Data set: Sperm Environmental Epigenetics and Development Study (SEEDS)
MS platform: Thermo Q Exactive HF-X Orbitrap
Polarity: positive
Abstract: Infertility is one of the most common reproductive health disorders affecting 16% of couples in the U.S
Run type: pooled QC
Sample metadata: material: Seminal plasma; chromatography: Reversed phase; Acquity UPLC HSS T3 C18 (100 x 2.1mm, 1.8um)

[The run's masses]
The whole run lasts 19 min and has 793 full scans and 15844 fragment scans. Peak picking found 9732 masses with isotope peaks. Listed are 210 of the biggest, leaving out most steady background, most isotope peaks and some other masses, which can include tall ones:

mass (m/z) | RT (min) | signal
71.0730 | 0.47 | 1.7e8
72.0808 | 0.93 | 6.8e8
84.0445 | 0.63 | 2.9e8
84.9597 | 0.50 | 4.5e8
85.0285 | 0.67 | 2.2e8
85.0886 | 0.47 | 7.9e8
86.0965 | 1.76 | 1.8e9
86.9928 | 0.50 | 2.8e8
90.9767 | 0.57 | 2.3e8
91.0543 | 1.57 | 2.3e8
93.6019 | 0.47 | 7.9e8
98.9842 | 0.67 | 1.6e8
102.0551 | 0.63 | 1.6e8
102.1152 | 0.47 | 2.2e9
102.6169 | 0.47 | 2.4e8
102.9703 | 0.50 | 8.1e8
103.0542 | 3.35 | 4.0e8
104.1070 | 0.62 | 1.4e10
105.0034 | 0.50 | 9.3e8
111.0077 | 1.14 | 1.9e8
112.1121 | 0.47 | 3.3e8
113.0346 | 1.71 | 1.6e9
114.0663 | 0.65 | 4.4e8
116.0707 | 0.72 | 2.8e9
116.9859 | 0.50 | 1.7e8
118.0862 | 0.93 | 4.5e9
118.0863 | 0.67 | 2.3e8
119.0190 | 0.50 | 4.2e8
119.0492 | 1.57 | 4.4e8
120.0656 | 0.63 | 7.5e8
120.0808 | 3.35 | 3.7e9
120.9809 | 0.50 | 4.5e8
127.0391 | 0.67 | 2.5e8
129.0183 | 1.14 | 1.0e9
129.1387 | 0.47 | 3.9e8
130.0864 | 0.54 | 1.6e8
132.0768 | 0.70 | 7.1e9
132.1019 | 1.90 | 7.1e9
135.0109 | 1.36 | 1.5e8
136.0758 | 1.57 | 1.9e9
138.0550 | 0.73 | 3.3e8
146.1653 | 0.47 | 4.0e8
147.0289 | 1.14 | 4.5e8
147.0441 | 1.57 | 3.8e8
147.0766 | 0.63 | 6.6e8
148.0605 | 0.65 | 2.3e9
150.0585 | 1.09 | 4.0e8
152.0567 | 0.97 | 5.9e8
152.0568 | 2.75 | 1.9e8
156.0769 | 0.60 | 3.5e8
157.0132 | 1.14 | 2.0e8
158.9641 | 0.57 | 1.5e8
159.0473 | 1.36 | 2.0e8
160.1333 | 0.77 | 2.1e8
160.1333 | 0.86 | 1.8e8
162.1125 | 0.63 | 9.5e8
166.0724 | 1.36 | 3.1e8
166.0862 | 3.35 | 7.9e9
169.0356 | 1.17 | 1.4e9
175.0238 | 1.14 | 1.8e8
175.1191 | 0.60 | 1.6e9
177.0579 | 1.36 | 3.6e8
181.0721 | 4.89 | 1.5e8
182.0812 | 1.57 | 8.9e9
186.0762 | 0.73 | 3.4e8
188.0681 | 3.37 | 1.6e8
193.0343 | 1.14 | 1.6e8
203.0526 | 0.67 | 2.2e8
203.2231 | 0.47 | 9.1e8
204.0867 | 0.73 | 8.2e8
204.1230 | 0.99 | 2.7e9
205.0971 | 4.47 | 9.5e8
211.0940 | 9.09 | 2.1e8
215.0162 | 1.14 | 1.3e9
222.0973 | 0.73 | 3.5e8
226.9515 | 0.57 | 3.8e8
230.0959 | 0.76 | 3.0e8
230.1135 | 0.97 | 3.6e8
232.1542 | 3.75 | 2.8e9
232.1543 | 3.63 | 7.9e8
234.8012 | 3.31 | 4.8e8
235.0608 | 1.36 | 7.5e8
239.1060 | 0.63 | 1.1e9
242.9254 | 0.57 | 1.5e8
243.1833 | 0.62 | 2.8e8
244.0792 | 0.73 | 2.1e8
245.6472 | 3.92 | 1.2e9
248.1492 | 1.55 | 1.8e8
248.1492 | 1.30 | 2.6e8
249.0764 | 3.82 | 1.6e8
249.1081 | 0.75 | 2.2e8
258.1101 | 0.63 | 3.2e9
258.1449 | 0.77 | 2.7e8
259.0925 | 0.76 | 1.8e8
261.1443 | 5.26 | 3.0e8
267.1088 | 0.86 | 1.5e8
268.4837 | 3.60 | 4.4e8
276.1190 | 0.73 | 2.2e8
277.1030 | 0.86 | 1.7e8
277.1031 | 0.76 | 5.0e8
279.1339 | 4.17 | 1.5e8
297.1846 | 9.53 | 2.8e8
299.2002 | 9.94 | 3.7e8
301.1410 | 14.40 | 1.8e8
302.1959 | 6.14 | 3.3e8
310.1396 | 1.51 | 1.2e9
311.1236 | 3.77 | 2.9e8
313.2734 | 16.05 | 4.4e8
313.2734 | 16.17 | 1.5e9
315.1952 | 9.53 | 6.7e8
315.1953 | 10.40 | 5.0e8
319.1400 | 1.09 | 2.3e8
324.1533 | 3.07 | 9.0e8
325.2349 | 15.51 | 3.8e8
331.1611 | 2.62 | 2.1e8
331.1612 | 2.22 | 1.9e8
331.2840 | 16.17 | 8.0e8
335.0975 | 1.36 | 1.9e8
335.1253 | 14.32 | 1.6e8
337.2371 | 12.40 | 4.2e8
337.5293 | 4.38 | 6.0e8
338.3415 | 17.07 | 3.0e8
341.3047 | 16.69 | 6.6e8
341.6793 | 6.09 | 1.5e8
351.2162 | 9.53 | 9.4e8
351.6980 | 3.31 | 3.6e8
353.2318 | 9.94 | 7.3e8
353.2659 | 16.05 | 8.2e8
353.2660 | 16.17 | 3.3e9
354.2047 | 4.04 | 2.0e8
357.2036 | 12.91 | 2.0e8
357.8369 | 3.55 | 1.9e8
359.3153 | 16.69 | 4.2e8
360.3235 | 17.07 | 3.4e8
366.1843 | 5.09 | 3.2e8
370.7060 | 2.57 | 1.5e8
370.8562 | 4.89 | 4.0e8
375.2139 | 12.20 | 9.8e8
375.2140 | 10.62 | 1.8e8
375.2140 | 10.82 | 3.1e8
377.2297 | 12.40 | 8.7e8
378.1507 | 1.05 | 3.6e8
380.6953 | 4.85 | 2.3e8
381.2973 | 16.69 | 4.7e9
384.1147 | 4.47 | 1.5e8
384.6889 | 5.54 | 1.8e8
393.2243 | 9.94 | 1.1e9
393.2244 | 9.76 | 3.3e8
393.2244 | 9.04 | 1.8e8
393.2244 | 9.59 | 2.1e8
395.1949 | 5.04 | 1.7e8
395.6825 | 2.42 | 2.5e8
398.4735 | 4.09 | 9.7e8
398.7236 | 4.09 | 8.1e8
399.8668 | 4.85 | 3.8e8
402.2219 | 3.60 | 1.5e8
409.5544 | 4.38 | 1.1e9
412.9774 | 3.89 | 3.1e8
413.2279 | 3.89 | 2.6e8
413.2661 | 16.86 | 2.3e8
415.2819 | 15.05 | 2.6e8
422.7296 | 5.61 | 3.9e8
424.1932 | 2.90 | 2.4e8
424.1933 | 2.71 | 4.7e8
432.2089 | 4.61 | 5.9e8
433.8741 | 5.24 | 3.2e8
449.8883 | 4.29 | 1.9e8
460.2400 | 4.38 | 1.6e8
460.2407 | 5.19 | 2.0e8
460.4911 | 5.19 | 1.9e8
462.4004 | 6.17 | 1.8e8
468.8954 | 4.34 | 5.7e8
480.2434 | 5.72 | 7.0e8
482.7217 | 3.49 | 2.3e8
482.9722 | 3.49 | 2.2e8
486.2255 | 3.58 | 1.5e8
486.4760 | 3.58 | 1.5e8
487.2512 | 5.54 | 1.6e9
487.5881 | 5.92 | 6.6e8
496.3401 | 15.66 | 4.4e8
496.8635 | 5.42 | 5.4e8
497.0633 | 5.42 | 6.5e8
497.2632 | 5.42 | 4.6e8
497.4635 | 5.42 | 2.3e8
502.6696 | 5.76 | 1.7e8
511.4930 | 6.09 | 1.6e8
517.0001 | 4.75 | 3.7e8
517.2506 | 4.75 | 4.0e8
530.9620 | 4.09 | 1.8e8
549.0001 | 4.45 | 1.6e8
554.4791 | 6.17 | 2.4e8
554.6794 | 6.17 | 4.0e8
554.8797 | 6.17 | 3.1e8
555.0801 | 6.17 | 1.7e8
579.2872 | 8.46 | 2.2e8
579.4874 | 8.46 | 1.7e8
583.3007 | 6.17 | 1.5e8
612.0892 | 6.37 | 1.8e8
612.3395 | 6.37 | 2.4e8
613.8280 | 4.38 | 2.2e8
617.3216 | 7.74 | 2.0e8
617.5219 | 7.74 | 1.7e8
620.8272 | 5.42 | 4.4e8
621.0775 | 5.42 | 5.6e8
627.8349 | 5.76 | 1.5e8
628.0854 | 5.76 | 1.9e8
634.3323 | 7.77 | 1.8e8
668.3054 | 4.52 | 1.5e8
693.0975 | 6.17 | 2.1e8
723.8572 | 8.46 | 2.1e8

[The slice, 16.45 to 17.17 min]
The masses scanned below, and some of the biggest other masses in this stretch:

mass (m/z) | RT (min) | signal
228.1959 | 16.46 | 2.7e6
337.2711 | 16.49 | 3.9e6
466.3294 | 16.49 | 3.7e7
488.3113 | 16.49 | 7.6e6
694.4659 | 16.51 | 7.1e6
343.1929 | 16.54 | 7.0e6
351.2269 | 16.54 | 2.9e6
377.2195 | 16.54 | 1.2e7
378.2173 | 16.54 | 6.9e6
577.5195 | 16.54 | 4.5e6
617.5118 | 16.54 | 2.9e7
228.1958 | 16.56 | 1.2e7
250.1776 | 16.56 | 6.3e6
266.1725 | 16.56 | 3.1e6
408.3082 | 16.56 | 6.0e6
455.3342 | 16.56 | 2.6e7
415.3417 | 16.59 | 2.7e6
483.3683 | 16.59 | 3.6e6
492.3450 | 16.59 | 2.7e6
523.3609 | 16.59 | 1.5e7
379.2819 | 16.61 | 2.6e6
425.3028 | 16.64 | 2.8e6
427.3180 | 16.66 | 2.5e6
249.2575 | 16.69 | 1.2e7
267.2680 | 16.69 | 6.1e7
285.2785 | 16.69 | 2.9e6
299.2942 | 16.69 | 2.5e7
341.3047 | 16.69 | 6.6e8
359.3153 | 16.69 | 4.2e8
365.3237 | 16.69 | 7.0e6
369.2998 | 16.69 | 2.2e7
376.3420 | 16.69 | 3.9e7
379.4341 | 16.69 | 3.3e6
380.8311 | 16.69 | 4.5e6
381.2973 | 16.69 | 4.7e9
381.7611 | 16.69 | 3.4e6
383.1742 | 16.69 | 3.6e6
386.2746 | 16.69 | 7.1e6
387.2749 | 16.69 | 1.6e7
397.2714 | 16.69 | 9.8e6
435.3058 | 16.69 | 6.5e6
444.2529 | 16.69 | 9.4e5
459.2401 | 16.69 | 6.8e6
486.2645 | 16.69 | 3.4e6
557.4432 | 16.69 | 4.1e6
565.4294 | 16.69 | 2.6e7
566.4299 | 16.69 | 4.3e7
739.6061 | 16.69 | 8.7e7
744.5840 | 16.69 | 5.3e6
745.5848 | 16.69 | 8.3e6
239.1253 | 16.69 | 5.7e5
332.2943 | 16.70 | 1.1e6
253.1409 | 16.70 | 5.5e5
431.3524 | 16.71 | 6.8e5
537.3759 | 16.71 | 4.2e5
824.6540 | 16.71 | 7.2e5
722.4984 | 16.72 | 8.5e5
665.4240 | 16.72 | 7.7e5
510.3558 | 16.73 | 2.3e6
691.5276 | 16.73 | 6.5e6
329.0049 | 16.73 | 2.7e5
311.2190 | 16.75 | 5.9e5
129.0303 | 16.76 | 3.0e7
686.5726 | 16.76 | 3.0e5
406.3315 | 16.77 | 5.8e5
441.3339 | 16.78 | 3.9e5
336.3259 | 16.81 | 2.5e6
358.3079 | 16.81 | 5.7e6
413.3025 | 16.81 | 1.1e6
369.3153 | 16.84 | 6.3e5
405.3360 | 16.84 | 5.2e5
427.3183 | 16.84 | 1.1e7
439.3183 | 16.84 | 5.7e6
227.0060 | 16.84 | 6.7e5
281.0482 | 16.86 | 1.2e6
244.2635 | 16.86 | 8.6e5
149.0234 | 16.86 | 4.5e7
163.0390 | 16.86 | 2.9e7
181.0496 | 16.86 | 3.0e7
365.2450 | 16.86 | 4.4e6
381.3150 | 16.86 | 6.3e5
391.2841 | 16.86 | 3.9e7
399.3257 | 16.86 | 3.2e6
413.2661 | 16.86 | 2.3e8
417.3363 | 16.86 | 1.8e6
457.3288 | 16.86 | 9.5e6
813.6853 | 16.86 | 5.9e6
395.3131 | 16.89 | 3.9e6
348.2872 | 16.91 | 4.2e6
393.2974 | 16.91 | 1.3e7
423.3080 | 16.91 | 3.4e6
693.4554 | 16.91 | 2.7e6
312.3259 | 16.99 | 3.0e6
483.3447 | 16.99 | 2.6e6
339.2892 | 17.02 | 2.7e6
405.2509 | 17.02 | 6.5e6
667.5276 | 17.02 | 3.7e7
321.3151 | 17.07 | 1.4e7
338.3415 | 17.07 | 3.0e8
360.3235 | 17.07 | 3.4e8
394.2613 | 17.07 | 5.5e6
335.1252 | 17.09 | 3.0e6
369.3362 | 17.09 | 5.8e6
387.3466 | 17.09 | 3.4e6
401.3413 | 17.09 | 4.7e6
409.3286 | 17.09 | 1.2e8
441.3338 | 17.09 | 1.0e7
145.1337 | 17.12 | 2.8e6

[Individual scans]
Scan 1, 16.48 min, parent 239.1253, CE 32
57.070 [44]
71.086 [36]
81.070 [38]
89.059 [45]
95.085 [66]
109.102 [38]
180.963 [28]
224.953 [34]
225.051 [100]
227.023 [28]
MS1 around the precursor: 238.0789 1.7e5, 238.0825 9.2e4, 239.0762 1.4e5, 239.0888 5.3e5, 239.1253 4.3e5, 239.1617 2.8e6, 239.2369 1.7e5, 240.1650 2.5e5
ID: Best ion formula, uncertain: C11H20NaO4+. The spectrum may be mixed.
Peak assignments: 57.070: C4H9+ (C7H11NaO4 lost); 71.086: C5H11+ (C6H9NaO4 lost); 81.070: C6H9+ (C5H11NaO4 lost); 89.059: C4H9O2+ (C7H11NaO2 lost); 95.085: C7H11+ (C4H9NaO4 lost); 109.102: C8H13+ (C3H7NaO4 lost)

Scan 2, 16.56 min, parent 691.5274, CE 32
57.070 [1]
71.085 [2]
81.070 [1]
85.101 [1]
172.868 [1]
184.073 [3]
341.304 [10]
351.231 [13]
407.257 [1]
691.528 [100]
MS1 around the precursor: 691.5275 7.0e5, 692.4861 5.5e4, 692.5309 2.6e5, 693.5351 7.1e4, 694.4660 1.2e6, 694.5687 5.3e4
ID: Best ion formula, uncertain: C43H72NaO5+.
Peak assignments: 57.070: C4H9+; 71.085: C5H11+; 81.070: C6H9+; 85.101: C6H13+; 341.304: C21H41O3+; 351.231: C24H31O2+; 407.257: C25H36NaO3+; 691.528: precursor

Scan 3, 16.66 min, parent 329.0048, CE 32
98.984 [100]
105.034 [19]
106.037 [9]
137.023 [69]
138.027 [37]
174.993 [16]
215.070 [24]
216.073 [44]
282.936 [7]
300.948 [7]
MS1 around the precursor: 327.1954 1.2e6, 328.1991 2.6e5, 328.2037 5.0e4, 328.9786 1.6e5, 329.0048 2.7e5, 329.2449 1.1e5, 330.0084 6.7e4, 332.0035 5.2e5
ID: Reads as inorganic or metal-containing ion. This scan alone may not settle the call. The spectrum may be mixed.

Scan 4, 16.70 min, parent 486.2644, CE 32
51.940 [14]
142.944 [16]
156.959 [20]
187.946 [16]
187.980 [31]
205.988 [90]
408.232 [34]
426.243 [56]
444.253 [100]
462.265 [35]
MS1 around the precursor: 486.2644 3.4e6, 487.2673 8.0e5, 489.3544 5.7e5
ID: Mass differences fit C2H2O to 444.253, C2H4O2 to 426.243.

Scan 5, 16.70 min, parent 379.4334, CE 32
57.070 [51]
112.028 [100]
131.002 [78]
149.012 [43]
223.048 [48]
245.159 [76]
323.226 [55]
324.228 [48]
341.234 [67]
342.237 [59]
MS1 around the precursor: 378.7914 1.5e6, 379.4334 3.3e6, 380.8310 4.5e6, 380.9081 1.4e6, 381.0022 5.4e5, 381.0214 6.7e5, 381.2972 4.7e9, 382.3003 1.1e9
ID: By mass alone: 57.070 C4H9+.

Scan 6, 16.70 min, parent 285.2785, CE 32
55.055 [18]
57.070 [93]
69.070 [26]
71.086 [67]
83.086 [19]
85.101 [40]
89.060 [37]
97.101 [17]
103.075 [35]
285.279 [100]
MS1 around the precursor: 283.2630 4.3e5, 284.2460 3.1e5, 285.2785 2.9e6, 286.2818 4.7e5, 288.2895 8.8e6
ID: Tentatively stearic acid, CCCCCCCCCCCCCCCCCC(=O)O or a related isomer (C18H36O2, [M+H]+). Class: Fatty Acyls.
Peak assignments: 55.055: C4H7+; 57.070: C4H9+; 69.070: C5H9+; 71.086: C5H11+; 83.086: C6H11+; 85.101: C6H13+; 97.101: C7H13+ (C11H24O2 lost); 103.075: C5H11O2+ (C13H26 lost); 285.279: precursor

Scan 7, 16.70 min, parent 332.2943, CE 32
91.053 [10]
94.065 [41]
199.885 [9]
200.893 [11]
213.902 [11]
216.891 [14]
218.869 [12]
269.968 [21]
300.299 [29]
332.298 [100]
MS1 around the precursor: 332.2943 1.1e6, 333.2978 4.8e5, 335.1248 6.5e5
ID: By mass alone: 94.065 C6H8N+.

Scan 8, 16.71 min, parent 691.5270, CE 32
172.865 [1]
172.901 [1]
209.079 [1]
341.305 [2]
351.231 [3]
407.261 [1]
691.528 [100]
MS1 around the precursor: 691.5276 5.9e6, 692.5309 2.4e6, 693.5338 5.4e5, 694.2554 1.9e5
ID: Best ion formula, uncertain: C43H72NaO5+.
Peak assignments: 209.079: C9H14NaO4+; 341.305: C21H41O3+; 351.231: C22H32NaO2+; 691.528: precursor

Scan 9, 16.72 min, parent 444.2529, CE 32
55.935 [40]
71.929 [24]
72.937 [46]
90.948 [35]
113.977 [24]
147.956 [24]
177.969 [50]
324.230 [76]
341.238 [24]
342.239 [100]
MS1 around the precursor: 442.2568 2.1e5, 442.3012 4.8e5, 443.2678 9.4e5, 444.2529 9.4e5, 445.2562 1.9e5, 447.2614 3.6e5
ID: Ranked ion formulas (unconfirmed): C21H38N3O5S+, score 0.15.

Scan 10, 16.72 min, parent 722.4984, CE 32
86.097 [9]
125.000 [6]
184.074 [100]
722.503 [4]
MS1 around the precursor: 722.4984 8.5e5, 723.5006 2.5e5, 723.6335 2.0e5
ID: Tentatively the lipid PC 29:1;O2 (C37H72NO10P, [M+H]+).
Peak assignments: 86.097: C5H12N+; 125.000: C2H6O4P+; 184.074: C5H15NO4P+; 722.503: precursor

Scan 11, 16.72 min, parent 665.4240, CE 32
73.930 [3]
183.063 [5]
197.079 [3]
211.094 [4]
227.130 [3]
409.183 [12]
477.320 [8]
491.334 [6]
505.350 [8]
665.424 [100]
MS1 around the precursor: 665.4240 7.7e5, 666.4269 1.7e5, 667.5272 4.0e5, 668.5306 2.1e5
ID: Best ion formula, uncertain: C35H62NaO10+.
Peak assignments: 183.063: C7H12NaO4+; 197.079: C8H14NaO4+; 211.094: C9H16NaO4+; 409.183: C19H30NaO8+; 491.334: C27H48NaO6+ (C8H14O4 lost); 505.350: C28H50NaO6+ (C7H12O4 lost); 665.424: precursor

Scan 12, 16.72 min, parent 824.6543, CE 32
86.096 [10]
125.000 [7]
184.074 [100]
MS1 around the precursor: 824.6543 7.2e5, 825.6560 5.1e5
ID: Level 3: PC O-40:4 | C48H90NO7P | [M+H]+. Sum composition; the individual chains are not resolved.
Peak assignments: 86.096: C5H12N+; 125.000: C2H6O4P+; 184.074: C5H15NO4P+

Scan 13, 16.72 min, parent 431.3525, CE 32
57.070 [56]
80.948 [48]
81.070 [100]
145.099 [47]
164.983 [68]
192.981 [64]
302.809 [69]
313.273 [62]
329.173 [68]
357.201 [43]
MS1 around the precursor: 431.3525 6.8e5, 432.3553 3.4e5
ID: Best ion formula, uncertain: C28H47O3+. This ion alone may not settle the call.

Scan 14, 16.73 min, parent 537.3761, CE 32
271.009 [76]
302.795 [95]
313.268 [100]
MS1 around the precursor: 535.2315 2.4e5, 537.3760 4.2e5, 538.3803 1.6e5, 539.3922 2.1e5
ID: Best ion formula, uncertain: C27H55NO7P+. The selected precursor is its M+1 isotope peak.

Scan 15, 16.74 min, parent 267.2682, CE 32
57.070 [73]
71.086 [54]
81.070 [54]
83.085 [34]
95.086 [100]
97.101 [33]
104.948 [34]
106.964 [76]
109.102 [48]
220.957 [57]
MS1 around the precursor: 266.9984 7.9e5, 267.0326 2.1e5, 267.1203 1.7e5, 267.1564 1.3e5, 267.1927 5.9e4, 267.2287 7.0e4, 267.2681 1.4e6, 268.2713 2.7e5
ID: Comes out with scan 6, and the two masses fit one molecule, C18H36O2, as [M+H]+ there and [M+H-H2O]+ here. So this ion is probably C18H35O+.
Peak assignments: 57.070: C4H9+; 71.086: C5H11+ (C13H24O lost); 81.070: C6H9+ (C12H26O lost); 83.085: C6H11+ (C12H24O lost); 95.086: C7H11+ (C11H24O lost); 97.101: C7H13+ (C11H22O lost); 109.102: C8H13+ (C10H22O lost)

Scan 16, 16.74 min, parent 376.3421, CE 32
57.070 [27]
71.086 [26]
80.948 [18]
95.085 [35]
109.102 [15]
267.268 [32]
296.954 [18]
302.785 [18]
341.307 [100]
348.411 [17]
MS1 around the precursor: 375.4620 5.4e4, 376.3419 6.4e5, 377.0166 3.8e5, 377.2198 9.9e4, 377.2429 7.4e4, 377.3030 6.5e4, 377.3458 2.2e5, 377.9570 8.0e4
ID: Composition C21H46NO4+; not identified further.

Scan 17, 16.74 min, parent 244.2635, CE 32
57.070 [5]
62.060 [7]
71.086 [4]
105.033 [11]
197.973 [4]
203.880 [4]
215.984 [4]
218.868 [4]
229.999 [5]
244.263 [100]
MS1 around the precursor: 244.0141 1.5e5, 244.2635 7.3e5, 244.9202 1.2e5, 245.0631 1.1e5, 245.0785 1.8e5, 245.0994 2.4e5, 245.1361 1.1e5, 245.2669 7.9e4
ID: Likely formula C15H33NO ([M+H]+, ion C15H34NO+).

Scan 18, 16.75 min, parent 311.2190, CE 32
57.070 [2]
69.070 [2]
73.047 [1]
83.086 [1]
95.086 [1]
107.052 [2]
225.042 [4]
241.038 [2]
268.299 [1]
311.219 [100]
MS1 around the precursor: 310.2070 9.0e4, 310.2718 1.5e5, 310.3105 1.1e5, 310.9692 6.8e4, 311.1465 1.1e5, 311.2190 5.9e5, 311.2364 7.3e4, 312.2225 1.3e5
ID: Reads as magnesium adduct ion (MgC18H32ONa+).

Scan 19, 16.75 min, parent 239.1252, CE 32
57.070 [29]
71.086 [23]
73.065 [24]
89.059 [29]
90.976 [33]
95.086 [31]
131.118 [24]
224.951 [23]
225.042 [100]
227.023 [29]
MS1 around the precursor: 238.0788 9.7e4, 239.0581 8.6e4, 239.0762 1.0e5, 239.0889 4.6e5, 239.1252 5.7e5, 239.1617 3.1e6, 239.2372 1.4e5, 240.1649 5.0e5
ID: Reads as metal adduct ion. This scan alone may not settle the call. The spectrum may be mixed.

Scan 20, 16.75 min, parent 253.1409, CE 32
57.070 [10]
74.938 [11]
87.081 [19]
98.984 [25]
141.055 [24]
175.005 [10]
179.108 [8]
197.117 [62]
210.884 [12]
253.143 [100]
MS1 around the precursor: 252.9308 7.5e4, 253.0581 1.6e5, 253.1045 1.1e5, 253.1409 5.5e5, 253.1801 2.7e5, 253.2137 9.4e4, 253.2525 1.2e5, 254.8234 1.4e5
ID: By mass alone: 87.081 C5H11O+, 57.070 C4H9+. The spectrum may be mixed.

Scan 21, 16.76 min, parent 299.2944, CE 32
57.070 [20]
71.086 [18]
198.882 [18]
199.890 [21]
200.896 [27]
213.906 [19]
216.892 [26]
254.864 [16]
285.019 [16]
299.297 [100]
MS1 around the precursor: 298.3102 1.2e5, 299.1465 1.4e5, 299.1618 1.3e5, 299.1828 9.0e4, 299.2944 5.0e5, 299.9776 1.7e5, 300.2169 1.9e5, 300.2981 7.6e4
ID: By mass alone: 71.086 C5H11+, 57.070 C4H9+. The spectrum may be mixed.

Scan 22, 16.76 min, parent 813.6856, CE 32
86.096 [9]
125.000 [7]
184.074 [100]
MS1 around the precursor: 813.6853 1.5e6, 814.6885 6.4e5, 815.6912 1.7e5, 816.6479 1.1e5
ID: sphingomyelin; SM 42:2;O2; C47H93N2O6P; [M+H]+. Only the total of carbons and double bonds is known.
Peak assignments: 86.096: C5H12N+; 125.000: C2H6O4P+; 184.074: C5H15NO4P+

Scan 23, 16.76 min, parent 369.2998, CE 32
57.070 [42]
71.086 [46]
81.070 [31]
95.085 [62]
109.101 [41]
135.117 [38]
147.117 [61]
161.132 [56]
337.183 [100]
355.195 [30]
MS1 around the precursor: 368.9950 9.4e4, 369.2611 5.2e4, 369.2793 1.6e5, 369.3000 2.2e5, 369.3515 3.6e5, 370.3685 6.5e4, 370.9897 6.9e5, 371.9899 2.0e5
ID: Composition C22H41O4+; not identified further. The spectrum may be mixed.
Peak assignments: 57.070: C4H9+; 71.086: C5H11+; 81.070: C6H9+; 95.085: C7H11+; 109.101: C8H13+; 135.117: C10H15+; 147.117: C11H15+; 161.132: C12H17+

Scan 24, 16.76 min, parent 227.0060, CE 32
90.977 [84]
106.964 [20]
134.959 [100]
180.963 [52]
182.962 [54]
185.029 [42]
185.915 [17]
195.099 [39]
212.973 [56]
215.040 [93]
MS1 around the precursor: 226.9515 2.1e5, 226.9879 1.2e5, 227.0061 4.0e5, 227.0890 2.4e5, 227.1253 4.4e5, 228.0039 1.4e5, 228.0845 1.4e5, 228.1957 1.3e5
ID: Reads as inorganic or metal-containing ion. The spectrum may be mixed.

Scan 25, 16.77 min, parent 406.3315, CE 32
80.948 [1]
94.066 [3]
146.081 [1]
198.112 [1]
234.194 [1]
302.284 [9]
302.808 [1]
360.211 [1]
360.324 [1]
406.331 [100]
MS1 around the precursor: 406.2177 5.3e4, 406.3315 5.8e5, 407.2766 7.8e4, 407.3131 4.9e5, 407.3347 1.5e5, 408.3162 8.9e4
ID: Composition C25H44NO3+; not identified further.
Peak assignments: 94.066: C6H8N+; 146.081: C6H12NO3+; 198.112: C10H16NO3+; 302.284: C21H36N+ (C4H8O3 lost); 406.331: precursor

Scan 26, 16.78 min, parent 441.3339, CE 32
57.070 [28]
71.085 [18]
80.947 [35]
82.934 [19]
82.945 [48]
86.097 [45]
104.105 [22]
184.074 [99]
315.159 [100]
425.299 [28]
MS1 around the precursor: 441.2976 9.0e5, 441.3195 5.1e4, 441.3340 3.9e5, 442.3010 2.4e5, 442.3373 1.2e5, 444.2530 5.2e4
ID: By mass alone: 86.097 C5H12N+, 71.085 C5H11+, 57.070 C4H9+. The spectrum may be mixed.

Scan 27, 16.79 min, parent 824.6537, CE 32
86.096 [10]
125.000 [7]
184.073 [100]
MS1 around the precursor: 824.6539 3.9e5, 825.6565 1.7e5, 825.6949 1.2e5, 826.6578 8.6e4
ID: Lipid: PC O-40:4 (C48H90NO7P, [M+H]+).
Peak assignments: 86.096: C5H12N+; 125.000: C2H6O4P+; 184.073: C5H15NO4P+

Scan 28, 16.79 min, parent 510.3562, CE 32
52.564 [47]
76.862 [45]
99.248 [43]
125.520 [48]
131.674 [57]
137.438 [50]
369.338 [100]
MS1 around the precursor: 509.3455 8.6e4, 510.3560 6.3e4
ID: Best ion formula, uncertain: C25H53NO7P+. This scan alone may not settle the call.

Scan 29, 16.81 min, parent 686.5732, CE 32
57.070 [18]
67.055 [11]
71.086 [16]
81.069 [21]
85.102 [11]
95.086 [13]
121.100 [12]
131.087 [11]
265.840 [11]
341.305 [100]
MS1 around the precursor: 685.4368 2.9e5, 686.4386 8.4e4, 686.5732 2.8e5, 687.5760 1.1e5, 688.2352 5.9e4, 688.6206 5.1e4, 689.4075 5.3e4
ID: Best ion formula, uncertain: C43H76NO5+.
Peak assignments: 57.070: C4H9+; 67.055: C5H7+; 71.086: C5H11+; 81.069: C6H9+; 85.102: C6H13+; 95.086: C7H11+; 121.100: C9H13+; 131.087: C10H11+; 341.305: C21H41O3+

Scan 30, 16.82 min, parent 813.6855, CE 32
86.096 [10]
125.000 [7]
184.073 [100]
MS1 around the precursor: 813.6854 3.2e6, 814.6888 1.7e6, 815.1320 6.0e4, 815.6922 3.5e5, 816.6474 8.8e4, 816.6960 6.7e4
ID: Lipid: SM 42:2;O2 (C47H93N2O6P, [M+H]+).
Peak assignments: 86.096: C5H12N+; 125.000: C2H6O4P+; 184.073: C5H15NO4P+

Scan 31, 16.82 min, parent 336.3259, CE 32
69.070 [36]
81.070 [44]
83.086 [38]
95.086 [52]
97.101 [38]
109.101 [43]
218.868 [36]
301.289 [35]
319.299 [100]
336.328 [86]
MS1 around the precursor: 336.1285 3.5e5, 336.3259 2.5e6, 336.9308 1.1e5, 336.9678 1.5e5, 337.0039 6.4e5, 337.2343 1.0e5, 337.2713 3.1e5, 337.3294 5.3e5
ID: Likely formula C22H41NO ([M+H]+, ion C22H42NO+).
Peak assignments: 69.070: C5H9+; 81.070: C6H9+; 83.086: C6H11+; 95.086: C7H11+; 97.101: C7H13+; 109.101: C8H13+; 301.289: C22H37+ (H2O + NH3 lost); 319.299: C22H39O+ (NH3 lost); 336.328: precursor

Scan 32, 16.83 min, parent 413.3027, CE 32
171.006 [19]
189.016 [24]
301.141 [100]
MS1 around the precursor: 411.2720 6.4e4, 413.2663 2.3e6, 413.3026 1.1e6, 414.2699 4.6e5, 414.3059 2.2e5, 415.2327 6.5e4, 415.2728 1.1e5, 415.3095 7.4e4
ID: Best ion formula, uncertain: C25H42NaO3+. This ion alone may not settle the call. The spectrum may be mixed.

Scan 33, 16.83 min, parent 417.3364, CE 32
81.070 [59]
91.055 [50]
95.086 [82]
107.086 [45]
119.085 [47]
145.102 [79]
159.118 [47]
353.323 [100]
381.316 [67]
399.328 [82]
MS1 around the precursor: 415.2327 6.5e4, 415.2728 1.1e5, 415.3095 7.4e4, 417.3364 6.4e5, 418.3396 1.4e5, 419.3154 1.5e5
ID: Likely formula C27H44O3 ([M+H]+, ion C27H45O3+). Class: Steroids and steroid derivatives.
Peak assignments: 81.070: C6H9+; 91.055: C7H7+; 95.086: C7H11+; 107.086: C8H11+; 119.085: C9H11+; 145.102: C11H13+; 381.316: C27H41O+ (2 H2O lost)

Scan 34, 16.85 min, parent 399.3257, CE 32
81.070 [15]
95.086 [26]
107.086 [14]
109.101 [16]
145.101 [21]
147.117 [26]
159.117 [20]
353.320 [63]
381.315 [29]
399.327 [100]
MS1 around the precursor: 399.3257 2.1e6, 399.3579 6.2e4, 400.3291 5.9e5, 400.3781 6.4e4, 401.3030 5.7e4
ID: Comes out with scan 33, and together they fit one molecule, C27H44O3, as [M+H]+ there and [M+H-H2O]+ here. That would make the ion C27H43O2+.
Peak assignments: 81.070: C6H9+; 95.086: C7H11+; 107.086: C8H11+; 109.101: C8H13+; 145.101: C11H13+; 147.117: C11H15+; 159.117: C12H15+; 353.320: C26H41+ (CH2O2 lost); 381.315: C27H41O+ (H2O lost); 399.327: precursor

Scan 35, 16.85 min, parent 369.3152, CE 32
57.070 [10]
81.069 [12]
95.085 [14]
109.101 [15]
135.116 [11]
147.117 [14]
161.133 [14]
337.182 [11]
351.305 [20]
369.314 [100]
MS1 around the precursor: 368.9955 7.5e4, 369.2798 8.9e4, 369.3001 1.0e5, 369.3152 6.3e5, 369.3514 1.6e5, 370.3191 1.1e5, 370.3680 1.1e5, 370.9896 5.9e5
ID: Composition C26H41O+; not identified further. Class: Steroids and steroid derivatives.
Peak assignments: 57.070: C4H9+; 81.069: C6H9+; 95.085: C7H11+; 109.101: C8H13+; 135.116: C10H15+; 147.117: C11H15+; 161.133: C12H17+; 351.305: C26H39+ (H2O lost); 369.314: precursor

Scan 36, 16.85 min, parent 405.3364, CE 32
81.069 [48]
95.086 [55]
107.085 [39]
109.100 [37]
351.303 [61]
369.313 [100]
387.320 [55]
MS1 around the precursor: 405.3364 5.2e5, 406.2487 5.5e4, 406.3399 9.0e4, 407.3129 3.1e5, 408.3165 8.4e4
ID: Best ion formula, uncertain: C26H45O3+.

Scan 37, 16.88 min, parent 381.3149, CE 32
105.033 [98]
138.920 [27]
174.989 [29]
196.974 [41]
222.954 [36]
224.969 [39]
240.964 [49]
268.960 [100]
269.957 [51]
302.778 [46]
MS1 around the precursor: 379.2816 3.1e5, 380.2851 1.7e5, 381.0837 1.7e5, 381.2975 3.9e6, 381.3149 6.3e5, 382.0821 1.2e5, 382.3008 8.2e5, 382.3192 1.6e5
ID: Elutes with scan 33, whose fragments include this mass, so it may be a piece broken off in the ion source. From this scan alone: Best ion formula, uncertain: C27H41O+. May be an in-source fragment. The spectrum may be mixed.

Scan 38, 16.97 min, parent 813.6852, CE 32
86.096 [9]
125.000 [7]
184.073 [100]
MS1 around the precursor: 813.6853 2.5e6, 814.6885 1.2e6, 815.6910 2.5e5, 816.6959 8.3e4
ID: Lipid: SM 42:2;O2 (C47H93N2O6P, [M+H]+).
Peak assignments: 86.096: C5H12N+; 125.000: C2H6O4P+; 184.073: C5H15NO4P+

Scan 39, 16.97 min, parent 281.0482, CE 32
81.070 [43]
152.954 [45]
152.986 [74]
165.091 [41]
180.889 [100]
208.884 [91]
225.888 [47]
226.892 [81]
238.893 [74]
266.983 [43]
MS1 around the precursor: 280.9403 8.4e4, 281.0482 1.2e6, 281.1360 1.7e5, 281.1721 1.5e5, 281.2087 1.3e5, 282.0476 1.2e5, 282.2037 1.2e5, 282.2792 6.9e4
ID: Reads as inorganic or metal-containing ion.

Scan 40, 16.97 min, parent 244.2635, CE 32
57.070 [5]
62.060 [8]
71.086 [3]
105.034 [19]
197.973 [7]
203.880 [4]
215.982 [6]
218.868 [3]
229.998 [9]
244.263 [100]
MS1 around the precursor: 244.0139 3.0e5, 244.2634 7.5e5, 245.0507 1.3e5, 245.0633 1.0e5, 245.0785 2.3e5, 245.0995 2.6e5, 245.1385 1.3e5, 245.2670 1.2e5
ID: Likely formula C15H33NO ([M+H]+, ion C15H34NO+).

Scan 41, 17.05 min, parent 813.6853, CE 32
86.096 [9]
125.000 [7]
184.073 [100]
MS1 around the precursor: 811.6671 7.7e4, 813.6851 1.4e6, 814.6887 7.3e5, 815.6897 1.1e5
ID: Fragments are those of a sphingomyelin. Mass fits SM 42:2;O2, C47H93N2O6P, as [M+H]+.
Peak assignments: 86.096: C5H12N+; 125.000: C2H6O4P+; 184.073: C5H15NO4P+

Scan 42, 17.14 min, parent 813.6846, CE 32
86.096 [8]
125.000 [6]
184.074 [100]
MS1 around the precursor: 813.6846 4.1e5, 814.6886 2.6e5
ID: [M+H]+ of SM 42:2;O2, C47H93N2O6P.
Peak assignments: 86.096: C5H12N+; 125.000: C2H6O4P+; 184.074: C5H15NO4P+

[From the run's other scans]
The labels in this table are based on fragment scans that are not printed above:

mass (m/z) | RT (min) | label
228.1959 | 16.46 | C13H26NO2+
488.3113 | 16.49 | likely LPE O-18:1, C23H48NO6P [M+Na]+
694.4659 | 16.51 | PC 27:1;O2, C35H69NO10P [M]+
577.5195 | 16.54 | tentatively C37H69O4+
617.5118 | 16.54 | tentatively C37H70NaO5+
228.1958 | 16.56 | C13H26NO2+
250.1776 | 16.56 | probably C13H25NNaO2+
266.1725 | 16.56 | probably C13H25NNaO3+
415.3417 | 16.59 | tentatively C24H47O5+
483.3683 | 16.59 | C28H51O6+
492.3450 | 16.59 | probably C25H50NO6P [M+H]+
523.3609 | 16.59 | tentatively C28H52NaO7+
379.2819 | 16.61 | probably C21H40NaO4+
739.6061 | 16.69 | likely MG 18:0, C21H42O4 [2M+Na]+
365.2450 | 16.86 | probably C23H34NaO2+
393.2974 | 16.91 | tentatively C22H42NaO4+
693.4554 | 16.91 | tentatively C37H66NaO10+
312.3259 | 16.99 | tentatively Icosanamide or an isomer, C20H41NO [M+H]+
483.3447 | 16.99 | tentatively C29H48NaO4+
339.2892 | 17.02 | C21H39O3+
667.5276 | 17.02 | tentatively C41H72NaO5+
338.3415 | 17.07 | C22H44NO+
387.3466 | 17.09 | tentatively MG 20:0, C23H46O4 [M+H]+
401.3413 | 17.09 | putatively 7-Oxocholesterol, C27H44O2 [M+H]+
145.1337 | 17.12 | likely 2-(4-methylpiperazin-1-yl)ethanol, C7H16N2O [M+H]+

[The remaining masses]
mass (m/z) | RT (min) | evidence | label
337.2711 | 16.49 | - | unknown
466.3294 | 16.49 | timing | probably [M+H]+ of the molecule that gives 488.3113 (likely LPE O-18:1)
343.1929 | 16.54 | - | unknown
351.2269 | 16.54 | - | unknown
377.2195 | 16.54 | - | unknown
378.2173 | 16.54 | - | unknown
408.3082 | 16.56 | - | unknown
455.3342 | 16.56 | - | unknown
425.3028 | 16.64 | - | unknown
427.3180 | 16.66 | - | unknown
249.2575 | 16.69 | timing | probably [M+H-2H2O]+ of the molecule that gives 285.2785 (tentatively stearic acid or an isomer)
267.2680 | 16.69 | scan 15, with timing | probably [M+H-H2O]+ of the molecule that gives 285.2785 (tentatively stearic acid or an isomer)
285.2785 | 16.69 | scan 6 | tentatively stearic acid or an isomer, C18H36O2 [M+H]+
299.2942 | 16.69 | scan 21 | unknown
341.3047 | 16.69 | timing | probably [M+H-H2O]+ of the molecule that gives 739.6061 (likely MG 18:0)
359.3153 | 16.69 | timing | probably [M+H]+ of the molecule that gives 739.6061 (likely MG 18:0)
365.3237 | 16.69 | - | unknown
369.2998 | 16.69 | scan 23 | C22H41O4+ (the spectrum may be mixed)
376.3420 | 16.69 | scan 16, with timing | probably [M+NH4]+ of the molecule that gives 739.6061 (likely MG 18:0)
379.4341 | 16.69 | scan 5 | unknown
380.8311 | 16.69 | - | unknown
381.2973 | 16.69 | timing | probably [M+Na]+ of the molecule that gives 739.6061 (likely MG 18:0)
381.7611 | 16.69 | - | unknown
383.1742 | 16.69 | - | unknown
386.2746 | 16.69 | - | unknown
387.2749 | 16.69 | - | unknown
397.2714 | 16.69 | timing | probably [M+K]+ of the molecule that gives 739.6061 (likely MG 18:0)
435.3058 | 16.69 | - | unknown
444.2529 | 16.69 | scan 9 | unknown
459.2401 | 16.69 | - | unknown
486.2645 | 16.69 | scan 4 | unknown
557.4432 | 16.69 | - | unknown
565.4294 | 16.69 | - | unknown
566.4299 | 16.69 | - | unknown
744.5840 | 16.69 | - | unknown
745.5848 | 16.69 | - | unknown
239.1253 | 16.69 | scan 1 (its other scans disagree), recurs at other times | tentatively C11H20NaO4+ (the spectrum may be mixed) (perhaps background, or a peak's tail)
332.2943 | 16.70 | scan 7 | unknown
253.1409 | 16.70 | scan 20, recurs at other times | unknown (perhaps background, or a peak's tail)
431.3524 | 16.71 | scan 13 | tentatively C28H47O3+
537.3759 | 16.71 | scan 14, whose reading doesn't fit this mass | unknown
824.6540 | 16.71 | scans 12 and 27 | PC O-40:4, C48H90NO7P [M+H]+
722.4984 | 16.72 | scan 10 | tentatively PC 29:1;O2, C37H72NO10P [M+H]+
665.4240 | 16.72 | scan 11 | tentatively C35H62NaO10+
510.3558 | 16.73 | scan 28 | tentatively C25H53NO7P+
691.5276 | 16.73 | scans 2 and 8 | tentatively C43H72NaO5+
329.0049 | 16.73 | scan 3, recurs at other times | probably an inorganic or metal-containing ion (perhaps background, or a peak's tail)
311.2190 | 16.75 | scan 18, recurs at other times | probably a magnesium adduct ion (perhaps background, or a peak's tail)
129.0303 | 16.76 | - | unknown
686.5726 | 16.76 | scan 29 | tentatively C43H76NO5+
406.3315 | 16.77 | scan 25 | C25H44NO3+
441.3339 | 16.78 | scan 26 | unknown
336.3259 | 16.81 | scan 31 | probably C22H41NO [M+H]+
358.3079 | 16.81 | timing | probably [M+Na]+ of the molecule that gives 336.3259 (C22H41NO)
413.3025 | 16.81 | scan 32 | tentatively C25H42NaO3+ (the spectrum may be mixed)
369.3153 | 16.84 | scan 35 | C26H41O+
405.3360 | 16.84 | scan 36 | tentatively C26H45O3+
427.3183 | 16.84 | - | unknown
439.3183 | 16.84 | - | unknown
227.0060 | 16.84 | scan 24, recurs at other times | probably an inorganic or metal-containing ion (perhaps background, or a peak's tail)
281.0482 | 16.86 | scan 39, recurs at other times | probably an inorganic or metal-containing ion (perhaps background, or a peak's tail)
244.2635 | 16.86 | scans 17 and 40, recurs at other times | probably C15H33NO [M+H]+ (perhaps background, or a peak's tail)
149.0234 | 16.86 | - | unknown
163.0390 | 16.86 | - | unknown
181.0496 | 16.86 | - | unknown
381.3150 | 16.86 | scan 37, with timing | C27H41O+, probably an in-source fragment of the molecule that gives 417.3363 (C27H44O3)
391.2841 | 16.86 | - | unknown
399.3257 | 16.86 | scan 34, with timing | probably [M+H-H2O]+ of the molecule that gives 417.3363 (C27H44O3)
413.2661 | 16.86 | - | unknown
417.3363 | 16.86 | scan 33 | probably C27H44O3 [M+H]+
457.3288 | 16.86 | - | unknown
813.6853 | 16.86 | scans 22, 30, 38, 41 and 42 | SM 42:2;O2, C47H93N2O6P [M+H]+
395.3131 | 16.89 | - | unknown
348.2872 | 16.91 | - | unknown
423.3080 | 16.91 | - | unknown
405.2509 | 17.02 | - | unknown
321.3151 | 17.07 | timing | probably [M+H-NH3]+ of the molecule that gives 338.3415 (C22H43NO)
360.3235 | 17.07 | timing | probably [M+Na]+ of the molecule that gives 338.3415 (C22H43NO)
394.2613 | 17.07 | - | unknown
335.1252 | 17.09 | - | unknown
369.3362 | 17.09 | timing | probably [M+H-H2O]+ of the molecule that gives 387.3466 (tentatively MG 20:0)
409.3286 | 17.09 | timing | probably [M+Na]+ of the molecule that gives 387.3466 (tentatively MG 20:0)
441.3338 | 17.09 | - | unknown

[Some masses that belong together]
- At 16.49 min, 2 masses probably come from one molecule, likely LPE O-18:1 (C23H48NO6P): 488.3113 [M+Na]+ and 466.3294 [M+H]+.
- At 16.69 min, 6 masses probably come from one molecule, likely MG 18:0 (C21H42O4): 739.6061 [2M+Na]+, 359.3153 [M+H]+, 381.2973 [M+Na]+, 376.3420 [M+NH4]+, 397.2714 [M+K]+ and 341.3047 [M+H-H2O]+.
- At 16.69 min, 3 masses probably come from one molecule, tentatively stearic acid or an isomer (C18H36O2): 285.2785 [M+H]+, 267.2680 [M+H-H2O]+ and 249.2575 [M+H-2H2O]+.
- At 16.81 min, 2 masses probably come from one molecule, C22H41NO: 336.3259 [M+H]+ and 358.3079 [M+Na]+.
- At 16.86 min, 3 masses probably come from one molecule, C27H44O3: 417.3363 [M+H]+, 399.3257 [M+H-H2O]+ and 381.3150 fragment.
- At 17.07 min, 3 masses probably come from one molecule, C22H43NO: 338.3415 [M+H]+, 360.3235 [M+Na]+ and 321.3151 [M+H-NH3]+.
- At 17.09 min, 3 masses probably come from one molecule, tentatively MG 20:0 (C23H46O4): 387.3466 [M+H]+, 409.3286 [M+Na]+ and 369.3362 [M+H-H2O]+.